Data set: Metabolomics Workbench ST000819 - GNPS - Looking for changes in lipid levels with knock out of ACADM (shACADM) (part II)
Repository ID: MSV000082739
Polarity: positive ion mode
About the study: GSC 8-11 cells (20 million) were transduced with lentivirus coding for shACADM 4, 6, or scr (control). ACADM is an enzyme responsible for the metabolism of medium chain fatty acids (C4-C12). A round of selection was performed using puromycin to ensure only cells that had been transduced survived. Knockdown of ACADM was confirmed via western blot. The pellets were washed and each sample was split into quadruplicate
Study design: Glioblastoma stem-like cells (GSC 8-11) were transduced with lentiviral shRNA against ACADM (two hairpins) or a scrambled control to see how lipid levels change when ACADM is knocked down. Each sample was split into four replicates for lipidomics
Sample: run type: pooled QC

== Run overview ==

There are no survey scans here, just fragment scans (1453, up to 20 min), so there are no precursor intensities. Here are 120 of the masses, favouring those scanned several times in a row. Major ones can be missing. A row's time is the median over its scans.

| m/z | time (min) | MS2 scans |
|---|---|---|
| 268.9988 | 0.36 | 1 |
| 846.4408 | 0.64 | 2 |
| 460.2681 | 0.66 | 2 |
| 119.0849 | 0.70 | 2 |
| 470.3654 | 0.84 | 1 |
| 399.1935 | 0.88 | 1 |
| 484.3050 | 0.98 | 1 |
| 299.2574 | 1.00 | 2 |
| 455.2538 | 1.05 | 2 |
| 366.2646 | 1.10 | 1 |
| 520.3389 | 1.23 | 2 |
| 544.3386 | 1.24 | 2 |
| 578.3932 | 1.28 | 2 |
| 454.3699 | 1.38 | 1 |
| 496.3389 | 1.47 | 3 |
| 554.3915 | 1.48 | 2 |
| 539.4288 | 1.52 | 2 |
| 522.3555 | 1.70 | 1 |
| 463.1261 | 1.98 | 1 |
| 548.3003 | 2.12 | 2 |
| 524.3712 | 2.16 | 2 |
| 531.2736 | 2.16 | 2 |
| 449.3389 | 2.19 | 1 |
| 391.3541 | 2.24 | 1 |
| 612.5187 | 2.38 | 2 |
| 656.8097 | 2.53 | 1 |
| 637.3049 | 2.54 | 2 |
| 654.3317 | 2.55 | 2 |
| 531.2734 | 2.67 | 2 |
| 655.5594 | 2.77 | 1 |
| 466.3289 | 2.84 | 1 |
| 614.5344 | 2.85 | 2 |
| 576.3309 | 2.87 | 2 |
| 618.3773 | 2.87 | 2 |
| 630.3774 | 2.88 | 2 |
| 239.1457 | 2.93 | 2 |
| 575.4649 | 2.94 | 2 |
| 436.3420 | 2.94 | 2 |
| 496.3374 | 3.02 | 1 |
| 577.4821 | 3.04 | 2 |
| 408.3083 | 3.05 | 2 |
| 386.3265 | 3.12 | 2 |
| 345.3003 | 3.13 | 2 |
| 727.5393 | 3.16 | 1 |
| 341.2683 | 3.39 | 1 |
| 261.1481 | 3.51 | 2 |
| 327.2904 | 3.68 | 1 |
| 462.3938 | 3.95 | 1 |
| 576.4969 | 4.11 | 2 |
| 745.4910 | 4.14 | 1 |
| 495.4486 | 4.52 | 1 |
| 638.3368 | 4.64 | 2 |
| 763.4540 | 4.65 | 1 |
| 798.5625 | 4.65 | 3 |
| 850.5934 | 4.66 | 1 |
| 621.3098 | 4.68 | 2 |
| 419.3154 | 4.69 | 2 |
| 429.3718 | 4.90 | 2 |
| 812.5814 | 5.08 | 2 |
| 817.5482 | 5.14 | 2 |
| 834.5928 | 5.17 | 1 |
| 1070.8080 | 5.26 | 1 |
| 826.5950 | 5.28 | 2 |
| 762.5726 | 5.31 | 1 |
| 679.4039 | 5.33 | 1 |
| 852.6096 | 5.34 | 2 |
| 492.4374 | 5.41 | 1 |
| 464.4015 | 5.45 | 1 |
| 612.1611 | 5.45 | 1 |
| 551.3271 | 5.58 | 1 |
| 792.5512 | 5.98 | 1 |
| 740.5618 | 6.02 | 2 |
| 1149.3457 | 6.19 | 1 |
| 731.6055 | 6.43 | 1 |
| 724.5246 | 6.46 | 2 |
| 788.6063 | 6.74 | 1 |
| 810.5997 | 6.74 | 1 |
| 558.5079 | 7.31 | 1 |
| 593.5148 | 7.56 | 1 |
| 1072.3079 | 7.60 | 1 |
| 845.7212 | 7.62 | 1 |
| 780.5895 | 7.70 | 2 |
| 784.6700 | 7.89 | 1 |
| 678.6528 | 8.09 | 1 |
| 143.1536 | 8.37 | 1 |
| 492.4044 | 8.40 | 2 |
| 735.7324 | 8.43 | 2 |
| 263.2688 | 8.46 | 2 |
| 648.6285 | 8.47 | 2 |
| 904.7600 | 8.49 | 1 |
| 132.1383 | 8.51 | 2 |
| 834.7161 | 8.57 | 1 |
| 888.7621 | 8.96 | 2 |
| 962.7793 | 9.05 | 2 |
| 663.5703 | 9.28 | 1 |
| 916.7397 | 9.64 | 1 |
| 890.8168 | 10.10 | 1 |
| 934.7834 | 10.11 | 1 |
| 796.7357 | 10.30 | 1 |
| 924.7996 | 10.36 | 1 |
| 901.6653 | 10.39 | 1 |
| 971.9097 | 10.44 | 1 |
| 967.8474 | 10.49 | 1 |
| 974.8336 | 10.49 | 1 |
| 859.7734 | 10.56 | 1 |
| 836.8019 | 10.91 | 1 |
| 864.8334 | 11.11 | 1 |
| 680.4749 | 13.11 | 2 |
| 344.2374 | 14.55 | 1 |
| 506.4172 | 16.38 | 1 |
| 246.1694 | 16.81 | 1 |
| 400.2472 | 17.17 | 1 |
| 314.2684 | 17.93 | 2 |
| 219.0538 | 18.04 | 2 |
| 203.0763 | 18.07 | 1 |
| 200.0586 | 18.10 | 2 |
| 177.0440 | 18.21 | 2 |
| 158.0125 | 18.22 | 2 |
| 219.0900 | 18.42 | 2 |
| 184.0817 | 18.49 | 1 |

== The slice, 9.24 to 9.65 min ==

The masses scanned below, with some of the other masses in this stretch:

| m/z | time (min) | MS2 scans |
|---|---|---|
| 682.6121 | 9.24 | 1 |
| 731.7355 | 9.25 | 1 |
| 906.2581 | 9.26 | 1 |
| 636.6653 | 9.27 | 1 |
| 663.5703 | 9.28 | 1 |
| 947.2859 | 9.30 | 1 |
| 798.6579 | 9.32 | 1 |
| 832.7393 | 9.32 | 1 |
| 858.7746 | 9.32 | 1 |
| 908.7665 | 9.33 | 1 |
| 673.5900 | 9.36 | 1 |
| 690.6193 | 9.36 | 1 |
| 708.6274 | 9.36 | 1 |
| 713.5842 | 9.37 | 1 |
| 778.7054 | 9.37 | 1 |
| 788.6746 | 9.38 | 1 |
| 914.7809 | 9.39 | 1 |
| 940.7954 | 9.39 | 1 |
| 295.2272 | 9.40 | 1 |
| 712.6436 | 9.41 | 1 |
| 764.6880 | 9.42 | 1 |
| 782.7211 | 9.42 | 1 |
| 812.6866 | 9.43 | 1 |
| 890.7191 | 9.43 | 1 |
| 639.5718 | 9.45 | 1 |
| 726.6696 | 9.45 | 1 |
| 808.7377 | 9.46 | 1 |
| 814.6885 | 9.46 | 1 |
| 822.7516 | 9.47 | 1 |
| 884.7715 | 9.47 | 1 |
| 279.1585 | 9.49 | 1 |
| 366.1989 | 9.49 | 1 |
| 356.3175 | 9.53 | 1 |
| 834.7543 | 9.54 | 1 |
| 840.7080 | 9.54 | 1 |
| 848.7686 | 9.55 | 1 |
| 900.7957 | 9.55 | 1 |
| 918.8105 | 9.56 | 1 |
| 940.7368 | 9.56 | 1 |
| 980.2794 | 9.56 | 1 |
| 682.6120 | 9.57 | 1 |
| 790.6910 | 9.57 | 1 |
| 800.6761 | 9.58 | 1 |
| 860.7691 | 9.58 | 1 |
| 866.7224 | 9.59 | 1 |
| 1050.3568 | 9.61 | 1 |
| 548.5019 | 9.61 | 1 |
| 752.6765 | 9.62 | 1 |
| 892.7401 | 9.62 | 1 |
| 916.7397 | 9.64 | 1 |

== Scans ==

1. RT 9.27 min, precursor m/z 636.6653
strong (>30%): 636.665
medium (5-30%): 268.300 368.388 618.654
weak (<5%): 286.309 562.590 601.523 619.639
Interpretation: Tentatively N-[(2S,3R)-3-hydroxyoctadecan-2-yl]tetracosanamide, CCCCCCCCCCCCCCCCCCCCCCCC(=O)NC(C)C(O)CCCCCCCCCCCCCCC or a related isomer (C42H85NO2, [M+H]+). Confidence 0.53.
Assigned peaks: 636.665: precursor; 619.639: C42H83O2+ (NH3 lost); 618.654: C42H84NO+ (H2O lost); 368.388: C24H50NO+; 268.300: C18H38N+

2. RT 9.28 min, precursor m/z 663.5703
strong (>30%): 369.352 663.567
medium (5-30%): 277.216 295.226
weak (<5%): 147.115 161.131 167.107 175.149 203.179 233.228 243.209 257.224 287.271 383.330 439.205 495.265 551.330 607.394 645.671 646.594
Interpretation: C45H75O3+; most likely C45H74O3 as [M+H]+. No structure assigned. Confidence 0.98. Class: Steroids and steroid derivatives.
Assigned peaks: 663.567: precursor; 369.352: C27H45+; 295.226: C18H31O3+; 277.216: C18H29O2+
Structure candidates for C45H74O3 [M+H]+, most likely first: CCCCCc1oc(CCCCCCC(=O)OC2CCC3(C)C(=CCC4C3CCC3(C)C(C(C)CCCC(C)C)CCC43)C2)c(C)c1C, p=14%; other, p=86%

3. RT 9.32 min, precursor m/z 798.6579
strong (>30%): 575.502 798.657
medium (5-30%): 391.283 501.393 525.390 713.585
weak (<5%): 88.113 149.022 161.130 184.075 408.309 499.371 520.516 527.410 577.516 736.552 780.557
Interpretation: Best ion formula, uncertain: C50H88NO6+.
Assigned peaks: 798.657: precursor; 713.585: C49H77O3+; 577.516: C37H69O4+; 575.502: C37H67O4+; 527.410: C34H55O4+; 501.393: C32H53O4+; 391.283: C24H39O4+

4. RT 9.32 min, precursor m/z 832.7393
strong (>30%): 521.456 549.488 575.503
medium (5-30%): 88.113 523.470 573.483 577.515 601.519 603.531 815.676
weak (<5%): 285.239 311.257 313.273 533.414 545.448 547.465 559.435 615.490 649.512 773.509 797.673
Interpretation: Best ion formula, uncertain: C52H98NO6+. This spectrum alone may not be enough to confirm it. Confidence 0.68.
Assigned peaks: 601.519: C39H69O4+; 575.503: C37H67O4+; 549.488: C35H65O4+; 523.470: C33H63O4+; 521.456: C33H61O4+

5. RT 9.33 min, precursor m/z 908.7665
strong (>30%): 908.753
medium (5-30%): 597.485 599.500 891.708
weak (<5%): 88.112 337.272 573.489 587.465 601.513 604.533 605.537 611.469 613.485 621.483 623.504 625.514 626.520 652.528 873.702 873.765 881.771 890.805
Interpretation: triacylglycerol; TG 55:7; C58H98O6; [M+NH4]+.
Assigned peaks: 623.504: C41H67O4+; 613.485: C39H65O5+; 611.469: C39H63O5+; 599.500: C39H67O4+; 597.485: C39H65O4+; 587.465: C37H63O5+; 573.489: C37H65O4+; 88.112: C5H14N+

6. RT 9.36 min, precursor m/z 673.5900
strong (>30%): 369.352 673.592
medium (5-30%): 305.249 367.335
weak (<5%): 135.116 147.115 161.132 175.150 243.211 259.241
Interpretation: The ion is C47H77O2+. This ion alone may not settle the call. Confidence 0.95.
Assigned peaks: 673.592: precursor; 369.352: C27H45+; 367.335: C27H43+; 305.249: C20H33O2+

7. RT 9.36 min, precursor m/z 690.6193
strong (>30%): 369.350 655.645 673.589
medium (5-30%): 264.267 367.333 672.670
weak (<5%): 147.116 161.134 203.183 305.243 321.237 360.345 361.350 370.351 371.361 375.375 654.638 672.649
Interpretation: Lipid: CE 20:4 (C47H76O2, [M+NH4]+).
Assigned peaks: 673.589: C47H77O2+ (NH3 lost); 369.350: C27H45+

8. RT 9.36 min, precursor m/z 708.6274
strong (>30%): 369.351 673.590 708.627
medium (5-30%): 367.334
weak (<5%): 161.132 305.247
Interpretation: C47H82NO3+; most likely C47H78O3 as [M+NH4]+. No structure assigned. Confidence 0.99.
Assigned peaks: 708.627: precursor; 673.590: C47H77O2+ (H2O + NH3 lost); 369.351: C27H45+; 367.334: C27H43+; 305.247: C20H33O2+

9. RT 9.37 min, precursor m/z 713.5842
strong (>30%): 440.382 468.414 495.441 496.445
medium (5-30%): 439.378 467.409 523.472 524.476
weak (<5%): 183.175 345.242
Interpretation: Appears at about the same time as scan 8, and the two masses fit one molecule, C47H78O3, as [M+NH4]+ there and [M+Na]+ here. That would make the ion C47H78NaO3+.

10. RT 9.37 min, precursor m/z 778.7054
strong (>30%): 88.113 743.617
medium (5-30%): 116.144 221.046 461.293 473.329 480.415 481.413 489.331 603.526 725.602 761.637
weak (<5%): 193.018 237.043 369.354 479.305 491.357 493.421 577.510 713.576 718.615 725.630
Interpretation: Small ions: 116.144 C7H18N+, 88.113 C5H14N+.

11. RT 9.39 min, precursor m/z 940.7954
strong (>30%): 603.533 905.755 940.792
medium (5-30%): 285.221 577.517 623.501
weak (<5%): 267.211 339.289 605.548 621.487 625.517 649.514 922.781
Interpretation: Best ion formula, uncertain: C59H106NO7+.
Assigned peaks: 940.792: precursor; 905.755: C59H101O6+ (H2O + NH3 lost); 623.501: C41H67O4+; 603.533: C39H71O4+; 577.517: C37H69O4+; 285.221: C20H29O+

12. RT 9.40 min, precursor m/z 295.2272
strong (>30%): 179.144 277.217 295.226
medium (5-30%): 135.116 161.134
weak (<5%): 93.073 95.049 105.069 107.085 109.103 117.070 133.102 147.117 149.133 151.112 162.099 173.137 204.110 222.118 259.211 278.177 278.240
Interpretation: C18H31O3+; most likely C18H30O3 as [M+H]+. No structure assigned. Confidence 0.90.
Assigned peaks: 295.226: precursor; 277.217: C18H29O2+ (H2O lost); 179.144: C12H19O+ (C6H12O2 lost); 135.116: C10H15+ (C8H16O3 lost); 133.102: C10H13+ (C8H18O3 lost)

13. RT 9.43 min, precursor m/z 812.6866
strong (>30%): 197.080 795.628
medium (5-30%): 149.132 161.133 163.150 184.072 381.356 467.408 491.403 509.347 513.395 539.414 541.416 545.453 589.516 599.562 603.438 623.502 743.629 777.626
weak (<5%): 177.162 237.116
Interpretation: Small ions: 161.133 C12H17+, 149.132 C11H17+.

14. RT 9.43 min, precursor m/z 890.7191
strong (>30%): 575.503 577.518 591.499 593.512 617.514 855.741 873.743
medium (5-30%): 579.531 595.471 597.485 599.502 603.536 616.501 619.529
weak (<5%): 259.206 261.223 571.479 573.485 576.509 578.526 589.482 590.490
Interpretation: Lipid: TG 54:9 (C57H92O6, [M+NH4]+).
Assigned peaks: 619.529: C39H71O5+; 617.514: C39H69O5+; 603.536: C39H71O4+; 599.502: C39H67O4+; 597.485: C39H65O4+; 595.471: C39H63O4+; 593.512: C37H69O5+; 591.499: C37H67O5+; 577.518: C37H69O4+; 575.503: C37H67O4+

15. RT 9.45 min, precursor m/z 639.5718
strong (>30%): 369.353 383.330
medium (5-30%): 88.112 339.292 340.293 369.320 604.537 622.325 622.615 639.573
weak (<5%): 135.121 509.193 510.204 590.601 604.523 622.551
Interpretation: Best ion formula, uncertain: C43H75O3+. Confidence 0.74.
Assigned peaks: 639.573: precursor; 383.330: C27H43O+; 369.353: C27H45+
Structure candidates for C43H74O3 [M+H]+, most likely first: CCCCCCCCCCCCCCCC(=O)OC1CCC2(C)C(=CC(=O)C3C2CCC2(C)C(C(C)CCCC(C)C)CCC32)C1 (in silico), p=11%; CCCCCCCCCCCCCCCC(=O)OC1CCC2(C)C(CCC3=C4C(=O)CC(C(C)CCCC(C)C)C4(C)CCC32)C1, p=6%; CCCCCCCCCCCCCCCC(=O)OC1CCC2(C)C(=CCC3C2CCC2(C)C(C(C)C(=O)CCC(C)C)CCC32)C1, p=4%; other, p=79%

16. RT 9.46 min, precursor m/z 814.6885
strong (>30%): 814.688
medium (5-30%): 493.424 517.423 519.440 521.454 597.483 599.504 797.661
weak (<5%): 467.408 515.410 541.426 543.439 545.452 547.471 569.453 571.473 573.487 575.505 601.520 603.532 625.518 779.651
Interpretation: Lipid: TG 48:5 (C51H88O6, [M+NH4]+). Only the total of carbons and double bonds is known.
Assigned peaks: 814.688: precursor; 779.651: C51H87O5+ (H2O + NH3 lost); 625.518: C41H69O4+ (C10H23NO2 lost); 603.532: C39H71O4+; 601.520: C39H69O4+; 599.504: C39H67O4+; 575.505: C37H67O4+; 573.487: C37H65O4+; 571.473: C37H63O4+; 569.453: C37H61O4+; 547.471: C35H63O4+; 543.439: C35H59O4+; 541.426: C35H57O4+; 521.454: C33H61O4+; 519.440: C33H59O4+; 517.423: C33H57O4+; 515.410: C33H55O4+; 493.424: C31H57O4+; 467.408: C29H55O4+

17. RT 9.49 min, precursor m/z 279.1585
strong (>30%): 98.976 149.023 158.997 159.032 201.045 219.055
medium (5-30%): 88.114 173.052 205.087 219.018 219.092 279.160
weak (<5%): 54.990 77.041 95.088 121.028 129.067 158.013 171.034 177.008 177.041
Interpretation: Reads as calcium adduct ion (CaC10H27N2O4+). Confidence 0.73.

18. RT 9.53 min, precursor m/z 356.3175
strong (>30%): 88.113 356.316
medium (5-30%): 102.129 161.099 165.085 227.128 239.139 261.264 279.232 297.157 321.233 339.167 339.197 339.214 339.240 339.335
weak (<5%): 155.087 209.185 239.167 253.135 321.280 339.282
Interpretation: Best ion formula, uncertain: C21H42NO3+. This spectrum alone may not be enough to confirm it.

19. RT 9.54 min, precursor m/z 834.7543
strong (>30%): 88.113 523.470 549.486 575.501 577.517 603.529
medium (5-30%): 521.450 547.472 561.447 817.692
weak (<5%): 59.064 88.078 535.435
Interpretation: The ion is C52H100NO6+. Confidence 0.92. Class: Glycerolipids.
Assigned peaks: 577.517: C37H69O4+; 575.501: C37H67O4+; 549.486: C35H65O4+; 547.472: C35H63O4+; 535.435: C33H59O5+; 523.470: C33H63O4+

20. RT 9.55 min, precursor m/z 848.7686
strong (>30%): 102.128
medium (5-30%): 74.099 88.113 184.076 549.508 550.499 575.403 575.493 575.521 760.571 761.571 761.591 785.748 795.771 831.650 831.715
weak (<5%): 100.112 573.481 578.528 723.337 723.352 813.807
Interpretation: Small ions: 102.128 C6H16N+, 88.113 C5H14N+.

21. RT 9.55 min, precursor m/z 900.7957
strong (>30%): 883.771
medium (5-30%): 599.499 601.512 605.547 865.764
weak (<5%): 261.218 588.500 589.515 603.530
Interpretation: Precursor loses NH3 to 883.771. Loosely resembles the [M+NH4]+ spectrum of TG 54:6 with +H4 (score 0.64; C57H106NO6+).

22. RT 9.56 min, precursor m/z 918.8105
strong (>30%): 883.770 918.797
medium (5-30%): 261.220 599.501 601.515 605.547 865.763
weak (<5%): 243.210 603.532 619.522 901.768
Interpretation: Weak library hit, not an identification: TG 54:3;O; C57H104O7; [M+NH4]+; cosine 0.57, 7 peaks.

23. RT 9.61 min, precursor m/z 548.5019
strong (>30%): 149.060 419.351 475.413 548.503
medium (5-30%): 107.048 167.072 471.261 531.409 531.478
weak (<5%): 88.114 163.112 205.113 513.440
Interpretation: Likely Irganox 1076, CCCCCCCCCCCCCCCCCCOC(=O)CCc1cc(C(C)(C)C)c(O)c(C(C)(C)C)c1 or a close isomer (C35H62O3, [M+NH4]+). Confidence 0.87.
Assigned peaks: 548.503: precursor; 531.478: C35H63O3+ (NH3 lost); 475.413: C31H55O3+ (C4H11N lost); 419.351: C27H47O3+ (C8H19N lost); 163.112: C11H15O+; 149.060: C9H9O2+
Structure candidates for C35H62O3 [M+NH4]+, most likely first: Irganox 1076, CCCCCCCCCCCCCCCCCCOC(=O)CCc1cc(C(C)(C)C)c(O)c(C(C)(C)C)c1, p=39%; octadecyl 3-(2,3-ditert-butyl-4-hydroxyphenyl)propanoate, CCCCCCCCCCCCCCCCCCOC(=O)CCc1ccc(O)c(C(C)(C)C)c1C(C)(C)C, p=3%; other, p=58%

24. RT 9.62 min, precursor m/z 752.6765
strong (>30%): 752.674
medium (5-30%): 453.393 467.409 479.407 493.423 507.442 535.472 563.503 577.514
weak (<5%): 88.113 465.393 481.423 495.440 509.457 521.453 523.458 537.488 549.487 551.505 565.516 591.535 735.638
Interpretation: The ion is C46H90NO6+. Confidence 1.00.
Assigned peaks: 752.674: precursor; 591.535: C38H71O4+ (C8H19NO2 lost); 563.503: C36H67O4+ (C10H23NO2 lost); 551.505: C35H67O4+; 549.487: C35H65O4+; 537.488: C34H65O4+; 535.472: C34H63O4+; 509.457: C32H61O4+; 507.442: C32H59O4+; 495.440: C31H59O4+; 493.423: C31H57O4+; 481.423: C30H57O4+; 467.409: C29H55O4+; 465.393: C29H53O4+; 453.393: C28H53O4+

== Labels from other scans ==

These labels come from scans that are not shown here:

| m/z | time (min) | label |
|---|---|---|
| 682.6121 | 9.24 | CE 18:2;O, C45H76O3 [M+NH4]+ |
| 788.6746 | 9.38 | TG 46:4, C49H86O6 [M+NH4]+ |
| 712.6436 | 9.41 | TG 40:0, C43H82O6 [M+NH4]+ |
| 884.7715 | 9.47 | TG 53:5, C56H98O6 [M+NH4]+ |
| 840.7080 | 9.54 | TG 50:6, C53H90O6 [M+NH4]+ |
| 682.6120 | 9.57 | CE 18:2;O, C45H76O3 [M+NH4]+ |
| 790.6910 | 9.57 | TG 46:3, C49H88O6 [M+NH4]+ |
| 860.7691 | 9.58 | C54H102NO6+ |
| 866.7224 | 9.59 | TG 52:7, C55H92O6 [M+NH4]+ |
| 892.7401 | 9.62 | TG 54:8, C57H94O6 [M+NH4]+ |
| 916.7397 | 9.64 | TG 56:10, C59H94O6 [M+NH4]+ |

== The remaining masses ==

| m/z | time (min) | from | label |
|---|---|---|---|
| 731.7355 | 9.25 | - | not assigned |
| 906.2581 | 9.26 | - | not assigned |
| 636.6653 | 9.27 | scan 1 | tentatively N-[(2S,3R)-3-hydroxyoctadecan-2-yl]tetracosanamide or an isomer, C42H85NO2 [M+H]+ |
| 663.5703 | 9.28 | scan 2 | probably C45H74O3 [M+H]+ |
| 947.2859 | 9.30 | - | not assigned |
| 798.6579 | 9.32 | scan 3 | tentatively C50H88NO6+ |
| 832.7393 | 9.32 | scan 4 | tentatively C52H98NO6+ |
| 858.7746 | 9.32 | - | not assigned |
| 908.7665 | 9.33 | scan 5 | TG 55:7, C58H98O6 [M+NH4]+ |
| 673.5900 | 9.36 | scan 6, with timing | probably [M+H-H2O]+ of the molecule that gives 708.6274 (C47H78O3) |
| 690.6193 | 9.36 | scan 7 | CE 20:4, C47H76O2 [M+NH4]+ |
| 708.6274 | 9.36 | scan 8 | probably C47H78O3 [M+NH4]+ |
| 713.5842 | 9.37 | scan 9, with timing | probably [M+Na]+ of the molecule that gives 708.6274 (C47H78O3) |
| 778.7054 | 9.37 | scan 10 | not assigned |
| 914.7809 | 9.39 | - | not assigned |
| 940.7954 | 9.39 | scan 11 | tentatively C59H106NO7+ |
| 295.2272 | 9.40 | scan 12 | probably C18H30O3 [M+H]+ |
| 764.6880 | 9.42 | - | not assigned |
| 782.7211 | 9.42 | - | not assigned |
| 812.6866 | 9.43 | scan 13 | not assigned |
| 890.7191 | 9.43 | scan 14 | TG 54:9, C57H92O6 [M+NH4]+ |
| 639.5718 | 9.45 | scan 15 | tentatively C43H75O3+ |
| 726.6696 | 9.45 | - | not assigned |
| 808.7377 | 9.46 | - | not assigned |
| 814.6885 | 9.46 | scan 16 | TG 48:5, C51H88O6 [M+NH4]+ |
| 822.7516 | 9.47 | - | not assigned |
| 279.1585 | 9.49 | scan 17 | probably a calcium adduct ion |
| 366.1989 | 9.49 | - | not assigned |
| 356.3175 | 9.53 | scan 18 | tentatively C21H42NO3+ |
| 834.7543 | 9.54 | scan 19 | C52H100NO6+ |
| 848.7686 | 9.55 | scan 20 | not assigned |
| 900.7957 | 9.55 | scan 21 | not assigned |
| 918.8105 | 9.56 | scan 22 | not assigned |
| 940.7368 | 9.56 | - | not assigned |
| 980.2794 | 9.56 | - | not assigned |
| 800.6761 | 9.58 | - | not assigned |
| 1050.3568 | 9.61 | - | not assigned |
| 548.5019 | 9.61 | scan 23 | likely Irganox 1076 or an isomer, C35H62O3 [M+NH4]+, usually a lab contaminant |
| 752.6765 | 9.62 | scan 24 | C46H90NO6+ |

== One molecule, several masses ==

- At 9.36 min, 3 masses probably come from one molecule, C47H78O3: 708.6274 [M+NH4]+, 713.5842 [M+Na]+ and 673.5900 [M+H-H2O]+.